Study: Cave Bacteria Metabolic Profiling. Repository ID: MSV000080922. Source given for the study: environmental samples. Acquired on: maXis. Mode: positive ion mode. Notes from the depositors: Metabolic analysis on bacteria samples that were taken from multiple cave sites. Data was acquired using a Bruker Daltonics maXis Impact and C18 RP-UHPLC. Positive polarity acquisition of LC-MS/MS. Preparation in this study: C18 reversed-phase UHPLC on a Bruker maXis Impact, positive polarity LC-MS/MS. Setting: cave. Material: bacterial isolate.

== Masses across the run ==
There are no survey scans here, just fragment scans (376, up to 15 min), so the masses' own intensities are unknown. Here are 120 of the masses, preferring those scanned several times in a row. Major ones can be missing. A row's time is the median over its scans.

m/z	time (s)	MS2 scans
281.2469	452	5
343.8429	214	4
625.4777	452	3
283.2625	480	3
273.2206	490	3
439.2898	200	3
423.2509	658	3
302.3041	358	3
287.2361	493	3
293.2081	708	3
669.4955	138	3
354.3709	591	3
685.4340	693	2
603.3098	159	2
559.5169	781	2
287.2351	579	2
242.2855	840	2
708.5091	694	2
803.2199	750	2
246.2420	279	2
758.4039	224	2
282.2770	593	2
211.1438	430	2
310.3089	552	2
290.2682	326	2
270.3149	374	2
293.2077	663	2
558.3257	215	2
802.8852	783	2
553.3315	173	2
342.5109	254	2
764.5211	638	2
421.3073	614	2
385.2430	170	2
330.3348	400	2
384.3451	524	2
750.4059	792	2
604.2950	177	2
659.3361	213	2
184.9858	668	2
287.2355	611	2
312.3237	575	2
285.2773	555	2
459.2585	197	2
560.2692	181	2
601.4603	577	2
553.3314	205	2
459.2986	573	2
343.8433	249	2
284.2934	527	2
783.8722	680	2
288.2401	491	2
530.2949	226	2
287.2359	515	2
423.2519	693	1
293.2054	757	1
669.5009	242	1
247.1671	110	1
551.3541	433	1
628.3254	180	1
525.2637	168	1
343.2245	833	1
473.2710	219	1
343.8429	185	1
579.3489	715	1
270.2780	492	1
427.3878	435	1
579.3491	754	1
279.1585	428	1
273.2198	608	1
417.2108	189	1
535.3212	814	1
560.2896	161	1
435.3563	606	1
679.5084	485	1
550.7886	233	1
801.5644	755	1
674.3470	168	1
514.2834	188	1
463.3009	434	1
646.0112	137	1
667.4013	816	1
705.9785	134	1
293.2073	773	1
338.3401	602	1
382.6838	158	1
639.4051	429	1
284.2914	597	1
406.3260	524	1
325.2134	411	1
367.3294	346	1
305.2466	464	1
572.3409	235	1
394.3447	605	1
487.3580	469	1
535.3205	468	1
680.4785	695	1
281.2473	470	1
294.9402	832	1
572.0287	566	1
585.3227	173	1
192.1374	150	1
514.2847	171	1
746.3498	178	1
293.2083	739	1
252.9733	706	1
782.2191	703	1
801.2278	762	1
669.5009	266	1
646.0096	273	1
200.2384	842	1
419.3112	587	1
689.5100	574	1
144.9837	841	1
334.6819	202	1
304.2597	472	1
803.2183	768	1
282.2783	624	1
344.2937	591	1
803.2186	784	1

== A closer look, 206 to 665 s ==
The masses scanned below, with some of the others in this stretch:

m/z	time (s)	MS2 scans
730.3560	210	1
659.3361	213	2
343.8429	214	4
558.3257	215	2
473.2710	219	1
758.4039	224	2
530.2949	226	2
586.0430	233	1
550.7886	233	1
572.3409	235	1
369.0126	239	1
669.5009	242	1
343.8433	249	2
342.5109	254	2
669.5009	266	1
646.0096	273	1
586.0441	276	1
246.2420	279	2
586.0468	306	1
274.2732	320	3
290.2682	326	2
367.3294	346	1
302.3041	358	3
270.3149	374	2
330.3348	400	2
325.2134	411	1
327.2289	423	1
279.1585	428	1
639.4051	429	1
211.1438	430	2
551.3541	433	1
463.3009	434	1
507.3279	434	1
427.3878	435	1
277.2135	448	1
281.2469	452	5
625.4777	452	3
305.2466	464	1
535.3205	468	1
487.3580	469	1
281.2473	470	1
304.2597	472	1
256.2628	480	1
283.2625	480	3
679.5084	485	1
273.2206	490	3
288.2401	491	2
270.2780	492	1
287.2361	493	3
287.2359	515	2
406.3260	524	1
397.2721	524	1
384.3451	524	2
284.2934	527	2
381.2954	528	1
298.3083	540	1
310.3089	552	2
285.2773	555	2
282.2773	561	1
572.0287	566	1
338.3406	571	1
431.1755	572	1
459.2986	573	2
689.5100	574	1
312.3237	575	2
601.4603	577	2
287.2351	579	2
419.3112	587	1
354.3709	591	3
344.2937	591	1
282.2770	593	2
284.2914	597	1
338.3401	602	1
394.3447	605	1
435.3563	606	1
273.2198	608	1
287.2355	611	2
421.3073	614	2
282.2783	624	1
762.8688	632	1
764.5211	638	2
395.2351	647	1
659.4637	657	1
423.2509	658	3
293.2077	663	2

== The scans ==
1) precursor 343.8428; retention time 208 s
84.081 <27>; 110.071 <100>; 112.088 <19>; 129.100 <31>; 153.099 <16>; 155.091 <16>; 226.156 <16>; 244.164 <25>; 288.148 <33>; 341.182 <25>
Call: By mass alone: 84.081 C5H10N+. No formula scored well. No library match.

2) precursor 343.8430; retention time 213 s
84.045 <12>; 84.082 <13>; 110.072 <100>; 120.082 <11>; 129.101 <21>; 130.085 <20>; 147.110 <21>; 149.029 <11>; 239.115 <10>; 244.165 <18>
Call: By mass alone: 84.082 C5H10N+, 84.045 C4H6NO+. No formula scored well. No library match.

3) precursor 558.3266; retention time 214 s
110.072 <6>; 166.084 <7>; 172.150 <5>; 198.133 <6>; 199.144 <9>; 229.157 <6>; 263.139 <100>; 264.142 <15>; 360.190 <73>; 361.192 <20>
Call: Tentatively CC(C)C(N)C(=O)NC(C(=O)N1CCCC1C(=O)N1CCCC1C(=O)NC(Cc1ccccc1)C(=O)O)C(C)C or a related isomer (C29H43N5O6, [M+H]+). (p = 0.59). Class: Polypeptides. A better scan would help confirm this.
Annotated peaks: 110.072 C5H8N3+; 198.133 C8H16N5O+; 199.144 C10H19N2O2+; 263.139 C14H19N2O3+

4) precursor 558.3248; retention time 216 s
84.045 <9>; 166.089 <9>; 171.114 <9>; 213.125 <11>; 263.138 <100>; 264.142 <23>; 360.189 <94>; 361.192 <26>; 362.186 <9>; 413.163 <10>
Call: Likely CC(C)C(N)C(=O)NC(C(=O)N1CCCC1C(=O)N1CCCC1C(=O)NC(Cc1ccccc1)C(=O)O)C(C)C or a close isomer (C29H43N5O6, [M+H]+). (p = 0.73). Class: Polypeptides. A better scan would help confirm this.
Annotated peaks: 84.045 C4H6NO+; 171.114 C8H15N2O2+; 213.125 C10H17N2O3+

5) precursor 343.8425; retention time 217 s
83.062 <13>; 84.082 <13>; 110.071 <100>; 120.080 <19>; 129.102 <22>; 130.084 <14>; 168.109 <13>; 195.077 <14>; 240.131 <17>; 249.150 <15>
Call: By mass alone: 84.082 C5H10N+, 83.062 C4H7N2+. No formula scored well. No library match.

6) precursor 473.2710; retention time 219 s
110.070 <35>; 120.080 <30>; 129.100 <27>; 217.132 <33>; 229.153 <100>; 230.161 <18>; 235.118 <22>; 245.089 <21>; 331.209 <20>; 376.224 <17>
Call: Ion formula probably C25H37N4O5+. A better scan would help confirm this. (p = 0.66).
Candidates for C25H36N4O5 [M+H]+, with the chance of each: 0.12 CCC(C)C(NC(=O)C1CCCN1C(=O)C(Cc1ccccc1)NC(=O)C1CCCN1)C(=O)O (in silico); 0.88 something else
Annotated peaks: 110.070 C5H8N3+; 120.080 C8H10N+; 217.132 C13H17N2O+; 229.153 C11H21N2O3+; 235.118 C11H15N4O2+; 245.089 C8H13N4O5+; 376.224 C20H30N3O4+ (loss of C5H7NO)

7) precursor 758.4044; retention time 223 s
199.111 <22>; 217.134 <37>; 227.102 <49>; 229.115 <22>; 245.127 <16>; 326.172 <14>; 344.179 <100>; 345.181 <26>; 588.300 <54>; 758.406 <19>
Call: C37H56N7O10+; most likely C37H55N7O10 as [M+H]+. No structure assigned. (p = 0.81).
Candidates for C37H55N7O10 [M+H]+, with the chance of each: 0.22 CC(NC(=O)C(N)C(C)C)C(=O)N1CCCC1C(=O)NC(Cc1ccccc1)C(=O)N1CCCC1C(=O)NC(CCC(=O)O)C(=O)NC(C(=O)O)C(C)C (in silico); 0.78 something else
Annotated peaks: 199.111 C14H15O+; 217.134 C13H17N2O+; 229.115 C5H17N4O6+; 758.406 C37H56N7O10+ precursor

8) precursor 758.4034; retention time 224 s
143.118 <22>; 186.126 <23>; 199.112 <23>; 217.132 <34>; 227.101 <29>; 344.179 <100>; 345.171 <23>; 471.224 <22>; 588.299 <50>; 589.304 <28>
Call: C37H56N7O10+; most likely C37H55N7O10 as [M+H]+. No structure assigned. A better scan would help confirm this. (p = 0.80).
Candidates for C37H55N7O10 [M+H]+, with the chance of each: 0.16 CC(NC(=O)C(N)C(C)C)C(=O)N1CCCC1C(=O)NC(Cc1ccccc1)C(=O)N1CCCC1C(=O)NC(CCC(=O)O)C(=O)NC(C(=O)O)C(C)C (in silico); 0.84 something else
Annotated peaks: 143.118 C7H15N2O+; 199.112 C14H15O+

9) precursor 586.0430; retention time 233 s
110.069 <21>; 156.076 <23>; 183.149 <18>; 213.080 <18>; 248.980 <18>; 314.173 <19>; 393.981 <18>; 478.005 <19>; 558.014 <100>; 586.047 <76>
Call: Precursor loses C2H4 to 558.014. No formula scored well. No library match.

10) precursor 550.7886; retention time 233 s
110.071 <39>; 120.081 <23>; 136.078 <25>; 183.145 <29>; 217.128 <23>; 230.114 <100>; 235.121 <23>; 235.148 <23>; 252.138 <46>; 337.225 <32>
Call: No formula scored well. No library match.

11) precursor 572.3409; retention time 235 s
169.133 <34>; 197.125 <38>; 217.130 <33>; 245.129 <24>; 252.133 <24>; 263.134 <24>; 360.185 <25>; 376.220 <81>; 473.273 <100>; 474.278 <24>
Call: Tentatively CC(C)CC(NC(=O)C(Cc1ccccc1)NC(=O)C1CCCN1C(=O)C1CCCN1C(=O)C(N)C(C)C)C(=O)O or a related isomer (C30H45N5O6, [M+H]+). A better scan would help confirm this. (p = 0.50).
Annotated peaks: 169.133 C9H17N2O+; 197.125 C5H17N4O4+; 217.130 C8H17N4O3+; 245.129 C14H17N2O2+; 263.134 C9H19N4O5+; 473.273 C25H37N4O5+ (loss of C5H9NO)

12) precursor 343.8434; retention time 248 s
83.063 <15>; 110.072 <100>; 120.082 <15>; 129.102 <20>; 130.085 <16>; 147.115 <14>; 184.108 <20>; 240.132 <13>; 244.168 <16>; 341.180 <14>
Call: No formula scored well. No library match.

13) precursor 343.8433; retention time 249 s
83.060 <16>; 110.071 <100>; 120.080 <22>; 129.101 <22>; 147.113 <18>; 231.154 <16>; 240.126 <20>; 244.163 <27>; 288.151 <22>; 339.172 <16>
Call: No formula scored well. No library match.

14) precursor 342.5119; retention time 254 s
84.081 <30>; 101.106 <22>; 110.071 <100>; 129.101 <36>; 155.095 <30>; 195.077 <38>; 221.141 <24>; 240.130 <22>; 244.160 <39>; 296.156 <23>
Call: By mass alone: 101.106 C5H13N2+, 84.081 C5H10N+. No formula scored well. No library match.

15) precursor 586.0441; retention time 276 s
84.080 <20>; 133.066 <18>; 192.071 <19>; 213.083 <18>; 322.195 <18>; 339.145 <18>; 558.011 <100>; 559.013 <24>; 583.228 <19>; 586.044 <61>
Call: Precursor loses C2H4 to 558.011. By mass alone: 84.080 C5H10N+. No formula scored well. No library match.

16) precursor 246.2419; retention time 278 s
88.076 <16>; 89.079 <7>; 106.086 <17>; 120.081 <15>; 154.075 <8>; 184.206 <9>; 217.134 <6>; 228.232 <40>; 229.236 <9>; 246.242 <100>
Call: Ion formula probably C14H32NO2+.

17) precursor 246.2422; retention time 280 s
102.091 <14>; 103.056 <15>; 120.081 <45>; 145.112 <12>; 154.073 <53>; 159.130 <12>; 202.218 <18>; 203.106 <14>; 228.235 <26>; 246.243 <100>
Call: Ion formula probably C14H32NO2+. A better scan would help confirm this.

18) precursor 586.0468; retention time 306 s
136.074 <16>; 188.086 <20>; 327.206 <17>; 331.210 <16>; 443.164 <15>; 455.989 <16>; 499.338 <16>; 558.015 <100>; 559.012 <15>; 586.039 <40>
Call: Precursor loses C2H4 to 558.015. No formula scored well. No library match.

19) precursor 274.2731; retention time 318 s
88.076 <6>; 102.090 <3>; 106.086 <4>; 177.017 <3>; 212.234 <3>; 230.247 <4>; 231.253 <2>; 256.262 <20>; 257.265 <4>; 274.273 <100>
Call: Ion formula probably C16H36NO2+. (p = 0.87).
Candidates, with the chance of each: 0.25 Palmitic acid, CCCCCCCCCCCCCCCC(=O)O as [M+NH4]+; 0.12 Lauryldiethanolamine, CCCCCCCCCCCCN(CCO)CCO as [M+H]+; 0.63 something else
Annotated peaks: 88.076 C4H10NO+; 102.090 C5H12NO+; 106.086 C4H12NO2+; 230.247 C14H32NO+ (loss of C2H4O); 256.262 C16H34NO+ (loss of H2O); 274.273 C16H36NO2+ precursor

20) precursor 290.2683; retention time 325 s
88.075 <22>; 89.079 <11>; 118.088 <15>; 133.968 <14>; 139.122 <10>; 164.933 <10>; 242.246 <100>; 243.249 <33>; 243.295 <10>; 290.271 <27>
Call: Ion formula probably C16H36NO3+. (p = 0.58).
Annotated peaks: 88.075 C4H10NO+; 118.088 C5H12NO2+; 242.246 C15H32NO+ (loss of CH4O2); 290.271 C16H36NO3+ precursor

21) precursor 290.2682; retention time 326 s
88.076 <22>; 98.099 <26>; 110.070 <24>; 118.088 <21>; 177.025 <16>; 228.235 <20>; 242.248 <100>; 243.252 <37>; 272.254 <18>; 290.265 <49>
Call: Ion formula probably C16H36NO3+. Some main peaks are unassigned, so the spectrum may be mixed.

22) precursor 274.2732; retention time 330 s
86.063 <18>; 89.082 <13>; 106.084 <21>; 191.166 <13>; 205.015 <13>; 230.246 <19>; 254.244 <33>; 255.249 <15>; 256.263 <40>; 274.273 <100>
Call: Ion formula probably C16H36NO2+.

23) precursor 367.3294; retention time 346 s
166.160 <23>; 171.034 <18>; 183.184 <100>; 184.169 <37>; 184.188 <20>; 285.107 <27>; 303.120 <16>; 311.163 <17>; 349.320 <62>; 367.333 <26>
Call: Precursor loses H2O to 349.320. Ranked ion formulas (unconfirmed): C22H43N2O2+, score 0.71. The first would be C22H42N2O2 as [M+H]+. If C22H43N2O2+: peaks explained: 349.320 C22H41N2O+, 184.169 C11H22NO+, 183.184 C11H23N2+, 166.160 C11H20N+. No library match.

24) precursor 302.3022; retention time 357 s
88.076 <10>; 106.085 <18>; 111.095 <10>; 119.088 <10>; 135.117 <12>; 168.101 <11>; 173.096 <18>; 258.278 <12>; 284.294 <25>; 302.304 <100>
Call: Ion formula probably C18H40NO2+. A better scan would help confirm this.

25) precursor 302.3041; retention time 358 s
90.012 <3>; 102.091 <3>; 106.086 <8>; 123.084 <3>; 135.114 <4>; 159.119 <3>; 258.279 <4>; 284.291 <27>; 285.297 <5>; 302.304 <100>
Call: Ion formula C18H40NO2+; adduct and structure open. A better scan would help confirm this.

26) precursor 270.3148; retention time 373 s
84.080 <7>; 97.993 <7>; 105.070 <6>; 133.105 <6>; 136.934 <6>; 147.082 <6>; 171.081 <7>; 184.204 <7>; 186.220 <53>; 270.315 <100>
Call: Ion formula probably C18H40N+.

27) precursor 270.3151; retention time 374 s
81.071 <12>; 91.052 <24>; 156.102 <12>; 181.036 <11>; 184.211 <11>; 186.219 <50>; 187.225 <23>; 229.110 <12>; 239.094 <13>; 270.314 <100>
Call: Ion formula probably C18H40N+. Some main peaks are unassigned, so the spectrum may be mixed.

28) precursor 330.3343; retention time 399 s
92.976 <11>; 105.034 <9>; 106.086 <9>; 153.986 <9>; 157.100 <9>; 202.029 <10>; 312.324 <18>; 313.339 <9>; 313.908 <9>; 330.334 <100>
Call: Ion formula probably C20H44NO2+. A better scan would help confirm this.

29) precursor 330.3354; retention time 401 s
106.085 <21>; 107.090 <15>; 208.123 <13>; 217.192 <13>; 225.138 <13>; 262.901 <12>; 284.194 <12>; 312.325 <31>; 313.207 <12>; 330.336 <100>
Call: Ion formula probably C20H44NO2+.

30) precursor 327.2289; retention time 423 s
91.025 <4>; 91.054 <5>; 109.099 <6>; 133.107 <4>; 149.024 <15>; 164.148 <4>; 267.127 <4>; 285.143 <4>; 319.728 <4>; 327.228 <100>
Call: No formula scored well. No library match.

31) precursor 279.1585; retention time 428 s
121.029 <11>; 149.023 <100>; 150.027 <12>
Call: Tentatively Dibutyl phthalate, CCCCOC(=O)c1ccccc1C(=O)OCCCC or a related isomer (C16H22O4, [M+H]+). (p = 0.52).
Annotated peaks: 121.029 C7H5O2+; 149.023 C8H5O3+

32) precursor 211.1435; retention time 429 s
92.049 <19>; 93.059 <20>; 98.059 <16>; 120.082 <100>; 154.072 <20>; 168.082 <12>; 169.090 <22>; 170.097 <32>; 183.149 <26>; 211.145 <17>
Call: Ion formula probably C11H19N2O2+. (p = 0.81).
Annotated peaks: 92.049 C6H6N+; 98.059 C5H8NO+; 120.082 C8H10N+ (loss of C3H9NO2); 183.149 C10H19N2O+ (loss of CO); 211.145 C11H19N2O2+ precursor

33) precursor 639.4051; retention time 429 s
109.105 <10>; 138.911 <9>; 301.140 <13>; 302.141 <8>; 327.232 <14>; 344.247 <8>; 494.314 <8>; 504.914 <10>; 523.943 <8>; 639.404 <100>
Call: Ion formula probably C33H60NaO10+. Another ion of the same compound would help confirm this.

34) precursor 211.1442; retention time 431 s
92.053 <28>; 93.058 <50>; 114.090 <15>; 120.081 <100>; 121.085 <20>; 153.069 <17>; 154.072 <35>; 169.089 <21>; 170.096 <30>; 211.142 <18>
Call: Ion formula probably C11H19N2O2+.

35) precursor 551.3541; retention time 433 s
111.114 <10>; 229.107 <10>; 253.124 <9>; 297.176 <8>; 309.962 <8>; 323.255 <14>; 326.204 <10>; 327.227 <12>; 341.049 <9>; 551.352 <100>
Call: Ion formula probably C29H52NaO8+. Another ion of the same compound would help confirm this.

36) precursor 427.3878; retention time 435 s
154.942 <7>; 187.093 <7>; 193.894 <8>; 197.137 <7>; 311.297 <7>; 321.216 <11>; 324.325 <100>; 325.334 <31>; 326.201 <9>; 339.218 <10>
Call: Ranked ion formulas (unconfirmed): C25H51N2O3+, score 0.09. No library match.

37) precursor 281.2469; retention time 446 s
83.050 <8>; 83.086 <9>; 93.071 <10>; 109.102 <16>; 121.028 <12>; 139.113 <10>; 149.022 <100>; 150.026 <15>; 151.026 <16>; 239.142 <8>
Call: Ion formula probably C18H33O2+. A better scan would help confirm this. Some main peaks are unassigned, so the spectrum may be mixed.

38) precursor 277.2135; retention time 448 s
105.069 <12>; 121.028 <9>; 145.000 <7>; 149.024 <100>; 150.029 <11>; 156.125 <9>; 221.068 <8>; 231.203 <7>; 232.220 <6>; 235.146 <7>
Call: No formula scored well. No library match.

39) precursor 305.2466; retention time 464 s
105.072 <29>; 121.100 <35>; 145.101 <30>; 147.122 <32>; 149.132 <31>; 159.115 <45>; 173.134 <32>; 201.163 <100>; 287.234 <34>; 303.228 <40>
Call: Ion formula C20H33O2+; adduct and structure open. Some main peaks are unassigned, so the spectrum may be mixed.

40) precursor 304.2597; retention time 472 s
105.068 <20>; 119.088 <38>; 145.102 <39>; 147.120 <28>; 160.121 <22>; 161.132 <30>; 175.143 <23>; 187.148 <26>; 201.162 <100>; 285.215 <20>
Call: Ion formula probably C20H34NO+. Another ion of the same compound would help confirm this.

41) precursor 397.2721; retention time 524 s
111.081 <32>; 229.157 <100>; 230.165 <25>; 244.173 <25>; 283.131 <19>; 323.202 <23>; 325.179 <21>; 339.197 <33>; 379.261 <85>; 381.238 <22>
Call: Precursor loses H2O to 379.261. Ranked ion formulas (unconfirmed): C24H38NaO3+, score 0.13. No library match.

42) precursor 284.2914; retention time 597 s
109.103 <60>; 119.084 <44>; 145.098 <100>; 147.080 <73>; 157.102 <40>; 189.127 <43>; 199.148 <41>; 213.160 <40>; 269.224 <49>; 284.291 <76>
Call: No formula scored well. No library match.

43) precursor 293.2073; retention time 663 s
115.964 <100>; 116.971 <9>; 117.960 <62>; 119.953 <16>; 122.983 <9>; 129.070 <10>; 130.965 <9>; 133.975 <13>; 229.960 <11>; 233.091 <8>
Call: No formula scored well. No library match.

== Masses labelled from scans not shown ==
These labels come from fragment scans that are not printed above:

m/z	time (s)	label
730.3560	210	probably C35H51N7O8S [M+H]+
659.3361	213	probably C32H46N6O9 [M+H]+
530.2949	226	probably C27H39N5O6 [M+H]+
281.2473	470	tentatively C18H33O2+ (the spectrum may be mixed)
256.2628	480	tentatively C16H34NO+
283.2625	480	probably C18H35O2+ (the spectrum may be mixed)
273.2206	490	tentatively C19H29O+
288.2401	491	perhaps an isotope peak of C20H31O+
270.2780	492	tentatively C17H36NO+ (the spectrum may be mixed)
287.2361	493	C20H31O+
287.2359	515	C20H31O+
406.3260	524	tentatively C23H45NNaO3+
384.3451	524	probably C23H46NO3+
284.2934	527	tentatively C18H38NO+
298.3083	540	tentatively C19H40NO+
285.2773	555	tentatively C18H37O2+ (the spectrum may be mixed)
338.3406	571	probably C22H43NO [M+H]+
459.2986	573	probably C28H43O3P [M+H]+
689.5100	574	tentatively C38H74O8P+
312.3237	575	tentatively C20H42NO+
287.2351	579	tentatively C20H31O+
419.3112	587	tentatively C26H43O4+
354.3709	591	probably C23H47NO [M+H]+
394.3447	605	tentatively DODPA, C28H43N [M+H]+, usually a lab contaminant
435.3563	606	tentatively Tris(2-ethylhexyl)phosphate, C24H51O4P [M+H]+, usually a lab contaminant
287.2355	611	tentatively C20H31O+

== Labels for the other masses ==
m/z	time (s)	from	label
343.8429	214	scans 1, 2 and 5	unknown
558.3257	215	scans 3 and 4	likely CC(C)C(N)C(=O)NC(C(=O)N1CCCC1C(=O)N1CCCC1C(=O)NC(Cc1ccccc1)C(=O)O)C(C)C or an isomer, C29H43N5O6 [M+H]+
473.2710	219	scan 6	tentatively C25H37N4O5+
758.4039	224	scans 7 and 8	probably C37H55N7O10 [M+H]+
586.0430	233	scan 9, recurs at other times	unknown (perhaps background, or a peak's tail)
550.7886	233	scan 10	unknown
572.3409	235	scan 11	tentatively CC(C)CC(NC(=O)C(Cc1ccccc1)NC(=O)C1CCCN1C(=O)C1CCCN1C(=O)C(N)C(C)C)C(=O)O or an isomer, C30H45N5O6 [M+H]+
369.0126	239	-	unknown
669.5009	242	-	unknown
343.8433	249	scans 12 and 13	unknown
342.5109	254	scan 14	unknown
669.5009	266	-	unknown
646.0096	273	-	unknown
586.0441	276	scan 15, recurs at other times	unknown (perhaps background, or a peak's tail)
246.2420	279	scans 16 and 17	tentatively C14H32NO2+
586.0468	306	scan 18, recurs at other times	unknown (perhaps background, or a peak's tail)
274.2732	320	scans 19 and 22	tentatively C16H36NO2+
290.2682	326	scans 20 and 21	tentatively C16H36NO3+
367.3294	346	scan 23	unknown
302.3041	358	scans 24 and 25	tentatively C18H40NO2+
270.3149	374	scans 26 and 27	tentatively C18H40N+
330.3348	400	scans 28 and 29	tentatively C20H44NO2+
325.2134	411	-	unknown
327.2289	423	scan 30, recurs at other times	unknown (perhaps background, or a peak's tail)
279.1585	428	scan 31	tentatively Dibutyl phthalate or an isomer, C16H22O4 [M+H]+, usually a lab contaminant
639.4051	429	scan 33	tentatively C33H60NaO10+
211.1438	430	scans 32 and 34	tentatively C11H19N2O2+
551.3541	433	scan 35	tentatively C29H52NaO8+
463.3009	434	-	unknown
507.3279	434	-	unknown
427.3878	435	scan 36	unknown
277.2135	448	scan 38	unknown
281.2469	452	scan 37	tentatively C18H33O2+ (the spectrum may be mixed)
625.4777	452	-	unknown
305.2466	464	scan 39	probably C20H33O2+ (the spectrum may be mixed)
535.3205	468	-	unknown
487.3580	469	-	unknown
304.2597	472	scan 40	tentatively C20H34NO+
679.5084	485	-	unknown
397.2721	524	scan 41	unknown
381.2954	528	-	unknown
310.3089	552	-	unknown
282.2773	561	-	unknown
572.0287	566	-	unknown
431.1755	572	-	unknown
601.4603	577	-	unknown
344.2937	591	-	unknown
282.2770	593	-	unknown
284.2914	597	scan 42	unknown
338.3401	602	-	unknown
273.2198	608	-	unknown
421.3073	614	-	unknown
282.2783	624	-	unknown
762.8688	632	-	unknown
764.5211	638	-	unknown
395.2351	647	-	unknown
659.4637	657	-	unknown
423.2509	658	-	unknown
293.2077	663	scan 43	unknown